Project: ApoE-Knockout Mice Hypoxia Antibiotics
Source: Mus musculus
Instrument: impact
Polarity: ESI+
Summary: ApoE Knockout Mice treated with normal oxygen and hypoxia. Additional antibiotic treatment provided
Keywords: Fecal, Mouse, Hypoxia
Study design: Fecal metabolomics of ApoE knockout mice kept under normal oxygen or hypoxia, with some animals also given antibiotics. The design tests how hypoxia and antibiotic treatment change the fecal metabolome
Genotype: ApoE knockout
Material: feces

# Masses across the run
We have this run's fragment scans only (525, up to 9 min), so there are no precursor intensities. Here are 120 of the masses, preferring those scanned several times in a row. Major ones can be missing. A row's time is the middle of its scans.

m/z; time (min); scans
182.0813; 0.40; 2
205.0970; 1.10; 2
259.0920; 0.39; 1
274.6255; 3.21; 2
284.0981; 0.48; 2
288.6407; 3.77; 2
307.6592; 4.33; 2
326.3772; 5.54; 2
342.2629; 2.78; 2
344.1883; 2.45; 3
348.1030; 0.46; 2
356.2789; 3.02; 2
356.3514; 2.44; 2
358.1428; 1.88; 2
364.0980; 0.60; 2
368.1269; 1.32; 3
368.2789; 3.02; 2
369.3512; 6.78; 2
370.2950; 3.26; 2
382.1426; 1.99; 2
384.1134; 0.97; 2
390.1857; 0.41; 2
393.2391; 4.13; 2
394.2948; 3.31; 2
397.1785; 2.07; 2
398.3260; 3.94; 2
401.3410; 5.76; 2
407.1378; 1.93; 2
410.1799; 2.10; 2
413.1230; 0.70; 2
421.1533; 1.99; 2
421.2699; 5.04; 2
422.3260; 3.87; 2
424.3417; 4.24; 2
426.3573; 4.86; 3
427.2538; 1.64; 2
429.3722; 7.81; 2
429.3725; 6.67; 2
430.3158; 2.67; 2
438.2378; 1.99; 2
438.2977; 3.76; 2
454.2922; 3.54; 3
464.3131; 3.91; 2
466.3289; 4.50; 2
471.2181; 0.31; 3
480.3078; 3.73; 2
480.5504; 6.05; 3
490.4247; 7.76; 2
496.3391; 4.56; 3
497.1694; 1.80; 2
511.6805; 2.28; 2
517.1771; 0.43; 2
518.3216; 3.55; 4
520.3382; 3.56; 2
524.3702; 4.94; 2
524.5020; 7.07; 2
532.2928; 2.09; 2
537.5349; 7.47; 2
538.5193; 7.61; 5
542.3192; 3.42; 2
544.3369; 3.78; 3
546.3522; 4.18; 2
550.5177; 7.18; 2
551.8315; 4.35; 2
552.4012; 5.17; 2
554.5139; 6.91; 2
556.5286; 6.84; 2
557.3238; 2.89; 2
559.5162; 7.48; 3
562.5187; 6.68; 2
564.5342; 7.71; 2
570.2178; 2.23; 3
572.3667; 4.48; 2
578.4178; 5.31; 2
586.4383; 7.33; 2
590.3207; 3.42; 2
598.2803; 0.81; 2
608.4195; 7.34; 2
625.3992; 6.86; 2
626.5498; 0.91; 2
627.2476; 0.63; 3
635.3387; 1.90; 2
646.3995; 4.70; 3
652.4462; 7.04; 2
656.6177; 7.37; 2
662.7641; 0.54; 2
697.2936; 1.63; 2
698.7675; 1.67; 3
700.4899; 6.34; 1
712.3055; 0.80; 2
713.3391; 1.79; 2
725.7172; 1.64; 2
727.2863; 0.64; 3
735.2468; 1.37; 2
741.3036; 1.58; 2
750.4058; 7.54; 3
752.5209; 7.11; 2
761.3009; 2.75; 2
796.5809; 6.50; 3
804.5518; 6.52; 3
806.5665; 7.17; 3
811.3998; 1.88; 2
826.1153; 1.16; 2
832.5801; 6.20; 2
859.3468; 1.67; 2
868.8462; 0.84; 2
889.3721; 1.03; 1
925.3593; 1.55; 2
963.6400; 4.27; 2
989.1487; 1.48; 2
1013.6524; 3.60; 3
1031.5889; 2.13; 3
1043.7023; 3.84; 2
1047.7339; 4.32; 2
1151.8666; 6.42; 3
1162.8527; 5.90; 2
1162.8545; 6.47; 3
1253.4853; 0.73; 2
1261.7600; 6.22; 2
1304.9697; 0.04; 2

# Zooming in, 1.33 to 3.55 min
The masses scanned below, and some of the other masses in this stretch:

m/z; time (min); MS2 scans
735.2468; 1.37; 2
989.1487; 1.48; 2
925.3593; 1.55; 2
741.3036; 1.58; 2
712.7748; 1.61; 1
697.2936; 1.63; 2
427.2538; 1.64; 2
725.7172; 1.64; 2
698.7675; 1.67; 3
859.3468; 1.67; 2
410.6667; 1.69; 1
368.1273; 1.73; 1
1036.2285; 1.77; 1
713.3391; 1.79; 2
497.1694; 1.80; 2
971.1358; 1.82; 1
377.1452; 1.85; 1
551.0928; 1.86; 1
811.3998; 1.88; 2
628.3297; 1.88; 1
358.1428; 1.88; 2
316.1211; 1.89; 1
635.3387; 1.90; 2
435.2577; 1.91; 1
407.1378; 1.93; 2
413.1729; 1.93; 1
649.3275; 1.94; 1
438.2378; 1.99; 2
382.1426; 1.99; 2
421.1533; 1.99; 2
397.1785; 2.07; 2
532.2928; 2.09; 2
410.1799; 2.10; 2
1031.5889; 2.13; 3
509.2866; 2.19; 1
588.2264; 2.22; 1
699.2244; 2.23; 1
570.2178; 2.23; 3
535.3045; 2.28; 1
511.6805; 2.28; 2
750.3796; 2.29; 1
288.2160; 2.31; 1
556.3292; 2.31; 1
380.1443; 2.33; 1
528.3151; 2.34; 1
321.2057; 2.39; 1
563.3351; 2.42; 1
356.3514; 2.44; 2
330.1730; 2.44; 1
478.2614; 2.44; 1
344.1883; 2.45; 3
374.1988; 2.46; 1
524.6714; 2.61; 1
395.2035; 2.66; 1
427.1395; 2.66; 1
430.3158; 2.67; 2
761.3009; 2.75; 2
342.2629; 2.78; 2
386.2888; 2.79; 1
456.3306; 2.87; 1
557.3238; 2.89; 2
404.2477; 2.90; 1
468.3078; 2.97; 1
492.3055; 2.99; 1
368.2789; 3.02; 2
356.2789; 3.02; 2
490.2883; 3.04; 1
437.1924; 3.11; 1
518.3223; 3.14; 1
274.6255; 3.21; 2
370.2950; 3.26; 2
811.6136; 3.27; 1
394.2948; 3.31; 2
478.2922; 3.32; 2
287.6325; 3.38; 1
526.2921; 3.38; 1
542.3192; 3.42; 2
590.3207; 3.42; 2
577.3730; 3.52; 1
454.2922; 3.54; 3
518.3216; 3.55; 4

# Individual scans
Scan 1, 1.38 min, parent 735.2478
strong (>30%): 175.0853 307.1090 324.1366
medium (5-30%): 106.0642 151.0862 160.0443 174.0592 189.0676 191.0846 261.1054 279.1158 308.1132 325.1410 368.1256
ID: Assigned product ions: 261.1054 C14H17N2OS+, 151.0862 C8H11N2O+, 106.0642 C7H8N+. Ion formula probably C32H43N6O10S2+. Confidence 0.89. Likely class: Carboxylic acids and derivatives.

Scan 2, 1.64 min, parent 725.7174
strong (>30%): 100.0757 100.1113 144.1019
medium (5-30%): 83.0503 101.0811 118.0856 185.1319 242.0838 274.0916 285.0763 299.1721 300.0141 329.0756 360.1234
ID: Low-mass fragments fit 144.1019 C7H14NO2+, 118.0856 C5H12NO2+, 100.1113 C6H14N+, 100.0757 C5H10NO+.

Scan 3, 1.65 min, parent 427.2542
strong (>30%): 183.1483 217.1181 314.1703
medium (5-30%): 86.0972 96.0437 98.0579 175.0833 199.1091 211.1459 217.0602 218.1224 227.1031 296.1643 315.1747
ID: Likely formula C20H34N4O6 ([M+H]+, ion C20H35N4O6+). A better scan would help confirm this. Confidence 0.70.

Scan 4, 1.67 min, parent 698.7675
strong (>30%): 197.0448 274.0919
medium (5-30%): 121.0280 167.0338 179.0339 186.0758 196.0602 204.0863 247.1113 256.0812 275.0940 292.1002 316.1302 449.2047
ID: No confident match or formula.

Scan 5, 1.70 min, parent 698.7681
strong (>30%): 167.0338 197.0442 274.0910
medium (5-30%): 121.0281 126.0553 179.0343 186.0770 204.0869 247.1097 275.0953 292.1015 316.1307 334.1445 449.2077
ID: Low-mass fragments fit 126.0553 C6H8NO2+.

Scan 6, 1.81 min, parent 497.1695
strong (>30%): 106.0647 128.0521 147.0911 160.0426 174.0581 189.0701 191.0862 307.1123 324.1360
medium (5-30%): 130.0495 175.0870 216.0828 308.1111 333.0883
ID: Likely calcium adduct ion: CaC17H35N3O9S+. Confidence 0.57.

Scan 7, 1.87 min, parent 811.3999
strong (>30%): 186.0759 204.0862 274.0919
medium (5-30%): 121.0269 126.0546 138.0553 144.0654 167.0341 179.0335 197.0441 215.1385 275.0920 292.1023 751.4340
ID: Low-mass fragments fit 144.0654 C6H10NO3+, 138.0553 C7H8NO2+.

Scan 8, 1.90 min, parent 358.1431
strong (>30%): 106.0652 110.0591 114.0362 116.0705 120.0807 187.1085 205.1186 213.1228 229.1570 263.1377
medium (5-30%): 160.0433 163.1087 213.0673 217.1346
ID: Ion formula probably C15H24N3O5S+. A better scan would help confirm this. Confidence 0.78.
Candidates for C15H23N3O5S [M+H]+, with the chance of each: CSCCC(NC(=O)C1CCC(=O)N1)C(=O)N1CCCC1C(=O)O (in silico) (0.08) | Mullinamide B, CSCCC1NC(=O)C2CCCN2C(=O)C(CCC(=O)O)NC1=O (0.04) | other (0.88)

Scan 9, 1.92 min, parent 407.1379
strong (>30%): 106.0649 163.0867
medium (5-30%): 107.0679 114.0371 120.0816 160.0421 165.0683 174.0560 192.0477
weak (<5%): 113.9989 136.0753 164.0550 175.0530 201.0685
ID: Assigned ions: 163.0867 C9H11N2O+, 160.0421 C6H10NO2S+, 106.0649 C7H8N+. [M+H]+ of C18H22N4O5S; a weak lead is CNC(=O)NC(C(=O)NC1C(=O)N2C1SC(C)(C)C2C(=O)O)c1ccccc1 or something close to it. Confidence 0.52.

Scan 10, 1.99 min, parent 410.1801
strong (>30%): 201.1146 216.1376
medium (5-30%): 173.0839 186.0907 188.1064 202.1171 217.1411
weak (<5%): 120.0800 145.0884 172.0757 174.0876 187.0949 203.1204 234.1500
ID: Ion formula probably C20H28NO8+. A better scan would help confirm this. Confidence 0.71.

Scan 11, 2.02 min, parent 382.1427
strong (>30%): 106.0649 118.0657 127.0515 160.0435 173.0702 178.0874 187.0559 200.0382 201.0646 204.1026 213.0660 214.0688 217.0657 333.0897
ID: Likely formula C17H23N3O5S ([M+H]+, ion C17H24N3O5S+). A better scan would help confirm this. Confidence 0.79.

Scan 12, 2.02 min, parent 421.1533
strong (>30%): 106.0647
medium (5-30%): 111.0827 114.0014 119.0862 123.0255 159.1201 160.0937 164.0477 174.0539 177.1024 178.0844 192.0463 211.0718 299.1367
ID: Fragment formulas: 164.0477 C4H10N3O2S+, 106.0647 C7H8N+. [M+H]+ of C19H24N4O5S; a weak lead is CC(N)C(=O)NC(C(=O)NC1C(=O)N2C1SC(C)(C)C2C(=O)O)c1ccccc1 or something close to it. Confidence 0.50.
Candidates for C19H24N4O5S [M+H]+, with the chance of each: CC(N)C(=O)NC(C(=O)NC1C(=O)N2C1SC(C)(C)C2C(=O)O)c1ccccc1 (0.40) | other (0.60)

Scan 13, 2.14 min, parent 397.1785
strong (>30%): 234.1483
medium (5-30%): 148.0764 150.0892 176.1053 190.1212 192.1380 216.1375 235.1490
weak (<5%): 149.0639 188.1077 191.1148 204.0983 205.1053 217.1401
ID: Assigned product ions: 234.1483 C14H20NO2+, 216.1375 C14H18NO+, 192.1380 C12H18NO+. Ion formula probably C19H29N2O5S+. Confidence 0.56.

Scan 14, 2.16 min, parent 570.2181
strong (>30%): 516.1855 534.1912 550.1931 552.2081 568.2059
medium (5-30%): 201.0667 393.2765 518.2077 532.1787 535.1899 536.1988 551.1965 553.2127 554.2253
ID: Neutral losses: H2O to 552.2081, 3 H2O to 516.1855.

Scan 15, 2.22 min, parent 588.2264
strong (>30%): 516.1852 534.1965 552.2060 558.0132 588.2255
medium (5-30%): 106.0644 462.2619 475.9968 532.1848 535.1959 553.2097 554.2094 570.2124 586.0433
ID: Neutral losses: 2 H2O to 552.2060, 3 H2O to 534.1965. Low-mass fragments fit 106.0644 C7H8N+.

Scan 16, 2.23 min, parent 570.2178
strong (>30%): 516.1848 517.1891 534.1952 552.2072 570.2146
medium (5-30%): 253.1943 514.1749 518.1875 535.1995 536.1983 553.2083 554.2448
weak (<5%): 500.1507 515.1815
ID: Neutral losses: H2O to 552.2072, 2 H2O to 534.1952, 3 H2O to 516.1848.

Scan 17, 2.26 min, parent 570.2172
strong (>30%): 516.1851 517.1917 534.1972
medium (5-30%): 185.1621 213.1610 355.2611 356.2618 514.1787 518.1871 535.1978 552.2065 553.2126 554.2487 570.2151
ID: Neutral losses: H2O to 552.2065, 2 H2O to 534.1972, 3 H2O to 516.1851. Formula candidates: C27H35ClF2N3O6+, score 0.11.

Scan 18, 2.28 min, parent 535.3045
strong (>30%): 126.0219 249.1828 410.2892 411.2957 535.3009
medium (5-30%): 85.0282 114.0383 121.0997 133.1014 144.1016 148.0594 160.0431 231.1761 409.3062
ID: Fragments: 411.2957 C20H43O8+, 410.2892 C23H40NO5+, 409.3062 C23H41N2O4+, 160.0431 C6H10NO2S+, 144.1016 C7H14NO2+, 126.0219 C2H8NO3S+. Likely formula C25H46N2O8S ([M+H]+, ion C25H47N2O8S+). Confidence 0.77.
Candidates for C25H46N2O8S [M+H]+, with the chance of each: C[N+](C)(C)CC(CC(=O)[O-])OC(=O)CCCCCCCC=CCCCCCC(=O)NCCS(=O)(=O)O (in silico) (0.21) | other (0.79)

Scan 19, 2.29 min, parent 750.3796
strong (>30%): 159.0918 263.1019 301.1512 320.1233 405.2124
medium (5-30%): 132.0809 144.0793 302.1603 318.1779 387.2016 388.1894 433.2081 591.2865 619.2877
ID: Fragments: 433.2081 C21H29N4O6+, 301.1512 C12H21N4O5+, 263.1019 C13H15N2O4+, 159.0918 C10H11N2+, 132.0809 C9H10N+. Likely formula C38H51N7O9 ([M+H]+, ion C38H52N7O9+). Confidence 0.85.

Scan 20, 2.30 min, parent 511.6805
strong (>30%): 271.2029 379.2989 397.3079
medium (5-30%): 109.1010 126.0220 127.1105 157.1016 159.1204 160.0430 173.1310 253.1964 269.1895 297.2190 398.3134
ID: Low-mass fragments fit 157.1016 C12H13+, 109.1010 C8H13+.

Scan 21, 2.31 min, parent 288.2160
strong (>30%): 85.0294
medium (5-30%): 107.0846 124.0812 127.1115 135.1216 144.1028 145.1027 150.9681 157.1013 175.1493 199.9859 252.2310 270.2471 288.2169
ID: Fragment formulas: 157.1013 C12H13+, 127.1115 C8H15O+, 107.0846 C8H11+. Ion formula probably C15H30NO4+.

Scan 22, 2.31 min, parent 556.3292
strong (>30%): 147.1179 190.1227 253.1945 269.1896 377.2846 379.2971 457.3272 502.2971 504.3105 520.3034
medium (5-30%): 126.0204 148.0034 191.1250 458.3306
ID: Neutral losses: 3 H2O to 502.2971. Fragment formulas: 502.2971 C29H44NO4S+, 379.2971 C27H39O+, 377.2846 C27H37O+, 269.1896 C19H25O+, 253.1945 C19H25+, 190.1227 C12H16NO+. Ion formula probably C29H50NO7S+. Confidence 0.80.

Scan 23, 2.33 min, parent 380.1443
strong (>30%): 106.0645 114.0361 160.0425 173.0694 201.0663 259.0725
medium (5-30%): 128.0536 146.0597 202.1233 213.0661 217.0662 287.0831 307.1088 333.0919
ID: Low-mass fragments fit 106.0645 C7H8N+.

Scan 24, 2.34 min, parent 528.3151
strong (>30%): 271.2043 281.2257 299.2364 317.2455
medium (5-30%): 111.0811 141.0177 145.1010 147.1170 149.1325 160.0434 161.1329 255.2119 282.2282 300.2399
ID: Fragments: 317.2455 C21H33O2+, 299.2364 C21H31O+, 281.2257 C21H29+, 271.2043 C19H27O+, 147.1170 C11H15+, 141.0177 C6H5O4+. Ion formula probably C27H46NO9+. Confidence 0.69.
Candidates for C27H42O9 [M+NH4]+, with the chance of each: 17alpha-hydroxypregnanolone glucuronide, CC(=O)C1(O)CCC2C3CCC4CC(OC5OC(C(=O)O)C(O)C(O)C5O)CCC4(C)C3CCC21C (0.14) | other (0.86)

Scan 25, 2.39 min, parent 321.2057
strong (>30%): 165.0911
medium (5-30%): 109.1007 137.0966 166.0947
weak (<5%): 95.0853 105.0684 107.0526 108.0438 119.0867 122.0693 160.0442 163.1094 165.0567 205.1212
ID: [M+H]+ of C19H28O4; best candidate, uncertain: 5'-Carboxy-alpha-chromanol, Cc1c(C)c2c(c(C)c1O)CCC(C)(CCCC(C)C(=O)O)O2. A better scan would help confirm this. Confidence 0.56.
Candidates for C19H28O4 [M+H]+, with the chance of each: 5'-Carboxy-alpha-chromanol, Cc1c(C)c2c(c(C)c1O)CCC(C)(CCCC(C)C(=O)O)O2 (0.56) | Cc1c(C)c2c(c(C)c1O)CCC(C)(CCC(=O)OC(C)C)O2 (0.09) | other (0.35)

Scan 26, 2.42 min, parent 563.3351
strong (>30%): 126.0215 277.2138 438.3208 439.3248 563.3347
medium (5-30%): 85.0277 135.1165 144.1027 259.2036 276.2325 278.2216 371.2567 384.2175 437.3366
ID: Ion formula probably C27H51N2O8S+. Confidence 0.72.
Candidates for C27H50N2O8S [M+H]+, with the chance of each: C[N+](C)(C)CC(CC(=O)[O-])OC(=O)CCCCCCCC=CCCCCCCCC(=O)NCCS(=O)(=O)O (in silico) (0.18) | other (0.82)

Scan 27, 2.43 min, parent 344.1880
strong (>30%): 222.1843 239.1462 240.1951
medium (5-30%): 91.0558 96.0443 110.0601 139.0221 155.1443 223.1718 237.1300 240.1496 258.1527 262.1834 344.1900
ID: Peaks explained: 240.1951 C14H26NO2+, 239.1462 C14H23OS+, 222.1843 C14H24NO+. Ion formula probably C17H30NO4S+. Confidence 0.57.

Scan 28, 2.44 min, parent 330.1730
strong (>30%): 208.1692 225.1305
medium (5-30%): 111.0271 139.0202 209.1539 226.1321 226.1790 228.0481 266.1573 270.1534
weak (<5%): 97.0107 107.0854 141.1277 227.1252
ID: Ion formula probably C16H28NO4S+. A better scan would help confirm this. Confidence 0.75.

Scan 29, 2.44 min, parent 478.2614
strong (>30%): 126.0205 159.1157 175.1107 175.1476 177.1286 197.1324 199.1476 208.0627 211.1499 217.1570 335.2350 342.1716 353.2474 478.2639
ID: Fragments: 353.2474 C24H33O2+, 335.2350 C24H31O+. Likely formula C26H39NO5S ([M+H]+, ion C26H40NO5S+). Confidence 0.90.
Candidates, with the chance of each: CC(CCC(=O)NCCS(=O)(=O)O)C1CCC2C3C=CC4=CC(=O)CCC4(C)C3CCC12C as [M+H]+ (in silico) (0.17) | CC(CCC(=O)NCCS(=O)(=O)O)C1CCC2C3C(O)CC4=CC(=O)CCC4(C)C3CCC12C as [M+H-H2O]+ (0.06) | other (0.77)

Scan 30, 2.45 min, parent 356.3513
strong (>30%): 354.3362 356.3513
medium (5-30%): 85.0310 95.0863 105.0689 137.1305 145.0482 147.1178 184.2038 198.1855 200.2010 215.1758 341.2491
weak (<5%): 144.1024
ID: Assigned product ions: 200.2010 C12H26NO+, 95.0863 C7H11+. Ion formula probably C22H46NO2+.

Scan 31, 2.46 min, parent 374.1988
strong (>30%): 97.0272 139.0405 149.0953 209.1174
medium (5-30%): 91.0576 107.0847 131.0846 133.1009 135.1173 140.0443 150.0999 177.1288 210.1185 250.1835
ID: Low-mass fragments fit 135.1173 C10H15+, 133.1009 C10H13+, 131.0846 C10H11+, 107.0847 C8H11+.

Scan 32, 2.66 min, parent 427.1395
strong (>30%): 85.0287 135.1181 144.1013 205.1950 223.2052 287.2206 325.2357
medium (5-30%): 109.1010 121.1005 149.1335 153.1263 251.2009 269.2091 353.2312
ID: Low-mass fragments fit 121.1005 C9H13+, 109.1010 C8H13+, 85.0287 C4H5O2+.

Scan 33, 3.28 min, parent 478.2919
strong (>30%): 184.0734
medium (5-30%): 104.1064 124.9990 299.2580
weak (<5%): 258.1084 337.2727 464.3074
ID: Peaks explained: 184.0734 C5H15NO4P+, 124.9990 C2H6O4P+, 104.1064 C5H14NO+. [M+H]+ of LPC 15:2, C23H44NO7P (rule-based lipid annotation).

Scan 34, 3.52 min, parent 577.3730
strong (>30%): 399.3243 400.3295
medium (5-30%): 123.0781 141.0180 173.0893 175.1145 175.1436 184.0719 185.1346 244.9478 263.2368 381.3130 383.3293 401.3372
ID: Assigned product ions: 399.3243 C27H43O2+, 381.3130 C27H41O+, 141.0180 C6H5O4+. The ion is C33H53O8+. Confidence 0.97.

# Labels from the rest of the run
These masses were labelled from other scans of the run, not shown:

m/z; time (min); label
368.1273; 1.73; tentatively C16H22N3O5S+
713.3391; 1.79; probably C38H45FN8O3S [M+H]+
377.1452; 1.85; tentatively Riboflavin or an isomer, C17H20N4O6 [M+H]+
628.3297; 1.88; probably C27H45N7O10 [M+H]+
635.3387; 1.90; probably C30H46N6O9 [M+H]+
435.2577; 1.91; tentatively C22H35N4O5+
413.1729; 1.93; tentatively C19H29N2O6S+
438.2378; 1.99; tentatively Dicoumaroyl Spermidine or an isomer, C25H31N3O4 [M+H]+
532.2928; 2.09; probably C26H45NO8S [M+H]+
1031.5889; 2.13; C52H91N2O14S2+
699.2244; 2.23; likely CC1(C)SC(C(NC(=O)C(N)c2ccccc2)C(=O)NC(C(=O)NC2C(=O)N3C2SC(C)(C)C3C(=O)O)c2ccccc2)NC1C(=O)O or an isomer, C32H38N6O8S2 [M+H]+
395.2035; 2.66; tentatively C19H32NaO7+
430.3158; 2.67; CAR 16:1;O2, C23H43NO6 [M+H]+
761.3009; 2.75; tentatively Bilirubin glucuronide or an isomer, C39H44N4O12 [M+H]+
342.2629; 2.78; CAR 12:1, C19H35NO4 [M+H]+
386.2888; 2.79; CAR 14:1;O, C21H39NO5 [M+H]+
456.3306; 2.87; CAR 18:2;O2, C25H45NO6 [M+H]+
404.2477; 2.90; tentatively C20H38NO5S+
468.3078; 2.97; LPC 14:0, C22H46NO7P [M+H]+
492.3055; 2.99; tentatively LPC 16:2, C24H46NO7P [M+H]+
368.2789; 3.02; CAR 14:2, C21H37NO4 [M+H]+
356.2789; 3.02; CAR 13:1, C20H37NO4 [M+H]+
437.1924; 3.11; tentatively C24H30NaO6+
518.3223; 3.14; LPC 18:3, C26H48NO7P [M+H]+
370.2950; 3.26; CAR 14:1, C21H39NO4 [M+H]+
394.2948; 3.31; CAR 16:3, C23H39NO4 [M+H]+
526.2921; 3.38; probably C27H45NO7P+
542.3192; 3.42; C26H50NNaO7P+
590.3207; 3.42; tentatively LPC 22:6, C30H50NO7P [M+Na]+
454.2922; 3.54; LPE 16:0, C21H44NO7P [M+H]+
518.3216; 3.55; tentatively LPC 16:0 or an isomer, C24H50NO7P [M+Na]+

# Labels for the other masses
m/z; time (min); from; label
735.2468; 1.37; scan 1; tentatively C32H43N6O10S2+
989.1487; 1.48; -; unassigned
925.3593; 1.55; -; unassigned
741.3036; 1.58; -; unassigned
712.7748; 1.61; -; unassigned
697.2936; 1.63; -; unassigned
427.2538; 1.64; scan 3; probably C20H34N4O6 [M+H]+
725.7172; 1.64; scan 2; unassigned
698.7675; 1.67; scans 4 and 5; unassigned
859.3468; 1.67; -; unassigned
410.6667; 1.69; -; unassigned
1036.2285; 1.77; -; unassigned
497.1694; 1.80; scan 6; probably a calcium adduct ion
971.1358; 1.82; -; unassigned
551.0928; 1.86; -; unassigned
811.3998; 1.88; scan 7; unassigned
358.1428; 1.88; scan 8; tentatively C15H24N3O5S+
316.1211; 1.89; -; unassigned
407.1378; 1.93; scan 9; tentatively CNC(=O)NC(C(=O)NC1C(=O)N2C1SC(C)(C)C2C(=O)O)c1ccccc1 or an isomer, C18H22N4O5S [M+H]+
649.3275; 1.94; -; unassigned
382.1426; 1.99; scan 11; probably C17H23N3O5S [M+H]+
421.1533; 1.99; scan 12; tentatively CC(N)C(=O)NC(C(=O)NC1C(=O)N2C1SC(C)(C)C2C(=O)O)c1ccccc1 or an isomer, C19H24N4O5S [M+H]+
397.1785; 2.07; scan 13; tentatively C19H29N2O5S+
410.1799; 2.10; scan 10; tentatively C20H28NO8+
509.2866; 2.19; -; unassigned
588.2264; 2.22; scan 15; unassigned
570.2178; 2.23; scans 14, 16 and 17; unassigned
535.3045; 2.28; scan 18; probably C25H46N2O8S [M+H]+
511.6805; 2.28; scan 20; unassigned
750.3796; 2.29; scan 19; probably C38H51N7O9 [M+H]+
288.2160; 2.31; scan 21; tentatively C15H30NO4+
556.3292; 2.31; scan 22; tentatively C29H50NO7S+
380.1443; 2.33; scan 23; unassigned
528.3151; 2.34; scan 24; tentatively C27H46NO9+
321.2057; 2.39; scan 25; tentatively 5'-Carboxy-alpha-chromanol, C19H28O4 [M+H]+
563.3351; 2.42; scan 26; tentatively C27H51N2O8S+
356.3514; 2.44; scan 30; tentatively C22H46NO2+
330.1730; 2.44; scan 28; tentatively C16H28NO4S+
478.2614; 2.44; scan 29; probably C26H39NO5S [M+H]+
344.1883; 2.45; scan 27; tentatively C17H30NO4S+
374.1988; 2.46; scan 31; unassigned
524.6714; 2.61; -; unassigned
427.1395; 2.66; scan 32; unassigned
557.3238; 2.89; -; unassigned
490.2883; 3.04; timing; probably [M+Na]+ of the molecule that gives 468.3078 (LPC 14:0)
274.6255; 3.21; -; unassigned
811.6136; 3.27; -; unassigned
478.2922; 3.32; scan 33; LPC 15:2, C23H44NO7P [M+H]+
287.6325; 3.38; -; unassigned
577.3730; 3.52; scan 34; C33H53O8+

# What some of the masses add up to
- At 2.97 min, 2 masses probably come from one molecule, LPC 14:0 (C22H46NO7P): 468.3078 [M+H]+ and 490.2883 [M+Na]+.